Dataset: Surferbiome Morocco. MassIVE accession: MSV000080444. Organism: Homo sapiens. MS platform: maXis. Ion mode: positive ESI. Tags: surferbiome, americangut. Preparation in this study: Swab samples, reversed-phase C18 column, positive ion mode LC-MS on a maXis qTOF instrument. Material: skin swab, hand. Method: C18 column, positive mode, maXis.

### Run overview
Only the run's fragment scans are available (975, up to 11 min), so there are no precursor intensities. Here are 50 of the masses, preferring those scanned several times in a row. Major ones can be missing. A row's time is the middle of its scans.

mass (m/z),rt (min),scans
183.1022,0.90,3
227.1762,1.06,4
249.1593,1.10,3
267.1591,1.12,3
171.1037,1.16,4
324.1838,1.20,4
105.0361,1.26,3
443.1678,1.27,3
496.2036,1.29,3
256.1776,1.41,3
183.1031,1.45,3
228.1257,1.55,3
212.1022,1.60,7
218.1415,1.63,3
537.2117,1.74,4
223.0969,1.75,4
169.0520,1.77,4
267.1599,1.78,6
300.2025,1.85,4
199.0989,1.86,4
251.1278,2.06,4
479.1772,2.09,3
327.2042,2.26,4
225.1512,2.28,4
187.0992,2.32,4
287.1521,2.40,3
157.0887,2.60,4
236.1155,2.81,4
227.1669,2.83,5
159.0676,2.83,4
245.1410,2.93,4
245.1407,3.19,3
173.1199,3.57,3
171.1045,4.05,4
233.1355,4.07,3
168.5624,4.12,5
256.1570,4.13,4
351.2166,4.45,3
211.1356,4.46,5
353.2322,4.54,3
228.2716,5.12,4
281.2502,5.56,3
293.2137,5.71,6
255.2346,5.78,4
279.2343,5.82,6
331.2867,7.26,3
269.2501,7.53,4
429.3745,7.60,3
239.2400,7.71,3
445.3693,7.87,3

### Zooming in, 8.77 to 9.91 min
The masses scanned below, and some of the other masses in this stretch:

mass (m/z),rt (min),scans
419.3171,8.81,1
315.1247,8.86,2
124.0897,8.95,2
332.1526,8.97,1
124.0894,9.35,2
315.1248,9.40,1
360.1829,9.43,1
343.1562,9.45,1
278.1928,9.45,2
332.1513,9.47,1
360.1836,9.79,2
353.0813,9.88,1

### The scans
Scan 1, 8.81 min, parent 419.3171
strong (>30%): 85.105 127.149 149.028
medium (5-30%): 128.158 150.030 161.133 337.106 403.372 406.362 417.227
Best ion formula, uncertain: C26H43O4+. Much of the strong signal is not assigned to this ion.

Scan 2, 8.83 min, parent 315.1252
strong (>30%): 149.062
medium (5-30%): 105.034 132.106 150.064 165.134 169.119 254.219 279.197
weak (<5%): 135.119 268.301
[M+H]+ of C18H18O5; a weak lead is Diethylene glycol dibenzoate, O=C(OCCOCCOC(=O)c1ccccc1)c1ccccc1 or something close to it. (p = 0.57).
Chance of each structure for C18H18O5 [M+H]+:
- Diethylene glycol dibenzoate, O=C(OCCOCCOC(=O)c1ccccc1)c1ccccc1 0.43
- none of these 0.57
Peak formulas, by exact mass:
- 105.034 C7H5O+
- 135.119 C10H15+
- 149.062 C9H9O2+

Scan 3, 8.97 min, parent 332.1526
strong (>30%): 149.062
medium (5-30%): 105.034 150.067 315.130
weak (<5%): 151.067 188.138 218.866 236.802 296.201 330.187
Composition C18H22NO5+; not identified further. A better scan would help confirm this. (p = 0.96).
Peak formulas, by exact mass:
- 105.034 C7H5O+
- 149.062 C9H9O2+

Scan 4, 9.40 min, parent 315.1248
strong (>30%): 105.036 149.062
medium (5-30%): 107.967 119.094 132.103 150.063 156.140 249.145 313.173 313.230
Tentatively Diethylene glycol dibenzoate, O=C(OCCOCCOC(=O)c1ccccc1)c1ccccc1 (C18H18O5, [M+H]+). A better scan would help confirm this. (p = 0.59).
Chance of each structure for C18H18O5 [M+H]+:
- Diethylene glycol dibenzoate, O=C(OCCOCCOC(=O)c1ccccc1)c1ccccc1 0.59
- none of these 0.41
Peak formulas, by exact mass:
- 149.062 C9H9O2+

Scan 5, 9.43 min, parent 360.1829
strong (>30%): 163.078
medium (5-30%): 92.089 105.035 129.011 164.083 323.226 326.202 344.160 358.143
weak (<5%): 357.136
[M+NH4]+ of C20H22O5; a weak lead is Di(propylene glycol) dibenzoate, CC(COCC(C)OC(=O)c1ccccc1)OC(=O)c1ccccc1 or something close to it. A better scan would help confirm this. (p = 0.60).
Chance of each structure for C20H22O5 [M+NH4]+:
- Di(propylene glycol) dibenzoate, CC(COCC(C)OC(=O)c1ccccc1)OC(=O)c1ccccc1 0.26
- 2-(2-benzoyloxypropoxy)propyl benzoate, CC(COC(=O)c1ccccc1)OCC(C)OC(=O)c1ccccc1 0.09
- 2-(1-benzoyloxypropan-2-yloxy)propyl benzoate, CC(COC(=O)c1ccccc1)OC(C)COC(=O)c1ccccc1 0.08
- 3-(3-benzoyloxypropoxy)propyl benzoate, O=C(OCCCOCCCOC(=O)c1ccccc1)c1ccccc1 0.06
- none of these 0.51
Peak formulas, by exact mass:
- 105.035 C7H5O+
- 163.078 C10H11O2+

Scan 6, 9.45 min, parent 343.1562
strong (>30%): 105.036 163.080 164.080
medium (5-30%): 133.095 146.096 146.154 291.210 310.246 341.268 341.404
Best ion formula, uncertain: C20H23O5+. Much of the strong signal is not assigned to this ion.

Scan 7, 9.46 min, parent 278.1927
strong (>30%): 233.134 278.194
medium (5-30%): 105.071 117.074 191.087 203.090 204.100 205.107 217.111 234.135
Composition C20H24N+; not identified further.

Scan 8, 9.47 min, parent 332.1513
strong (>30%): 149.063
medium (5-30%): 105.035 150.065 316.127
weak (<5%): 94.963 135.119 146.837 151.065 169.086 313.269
Tentatively Diethylene glycol dibenzoate, O=C(OCCOCCOC(=O)c1ccccc1)c1ccccc1 (C18H18O5, [M+NH4]+). A better scan would help confirm this. (p = 0.69).
Chance of each structure for C18H18O5 [M+NH4]+:
- Diethylene glycol dibenzoate, O=C(OCCOCCOC(=O)c1ccccc1)c1ccccc1 0.69
- none of these 0.31
Peak formulas, by exact mass:
- 105.035 C7H5O+
- 149.063 C9H9O2+

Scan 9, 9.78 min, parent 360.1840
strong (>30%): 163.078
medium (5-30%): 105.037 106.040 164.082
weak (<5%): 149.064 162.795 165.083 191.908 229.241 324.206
Best ion formula, uncertain: C20H26NO5+. A better scan would help confirm this. (p = 0.82).
Peak formulas, by exact mass:
- 163.078 C10H11O2+

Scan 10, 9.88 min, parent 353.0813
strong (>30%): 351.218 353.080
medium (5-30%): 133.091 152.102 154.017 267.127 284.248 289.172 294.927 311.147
Best ion formula, uncertain: C18H18KO5+. This ion alone may not settle the call. Much of the strong signal is not assigned to this ion.

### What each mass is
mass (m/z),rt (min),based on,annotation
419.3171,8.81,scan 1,tentatively C26H43O4+ (the spectrum may be mixed)
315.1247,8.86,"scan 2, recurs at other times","tentatively Diethylene glycol dibenzoate or an isomer, C18H18O5 [M+H]+, usually a lab contaminant (perhaps background, or a peak's tail)"
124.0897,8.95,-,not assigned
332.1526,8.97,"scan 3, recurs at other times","probably C18H22NO5+ (perhaps background, or a peak's tail)"
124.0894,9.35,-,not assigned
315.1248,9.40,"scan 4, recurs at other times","tentatively Diethylene glycol dibenzoate, C18H18O5 [M+H]+, usually a lab contaminant (perhaps background, or a peak's tail)"
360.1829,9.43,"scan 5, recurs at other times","tentatively Di(propylene glycol) dibenzoate or an isomer, C20H22O5 [M+NH4]+, usually a lab contaminant (perhaps background, or a peak's tail)"
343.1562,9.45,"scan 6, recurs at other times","tentatively C20H23O5+ (the spectrum may be mixed) (perhaps background, or a peak's tail)"
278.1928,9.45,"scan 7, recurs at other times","probably C20H24N+ (perhaps background, or a peak's tail)"
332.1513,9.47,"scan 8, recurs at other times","tentatively Diethylene glycol dibenzoate, C18H18O5 [M+NH4]+, usually a lab contaminant (perhaps background, or a peak's tail)"
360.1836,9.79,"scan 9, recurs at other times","tentatively C20H26NO5+ (perhaps background, or a peak's tail)"
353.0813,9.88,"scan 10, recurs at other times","tentatively C18H18KO5+ (the spectrum may be mixed) (perhaps background, or a peak's tail)"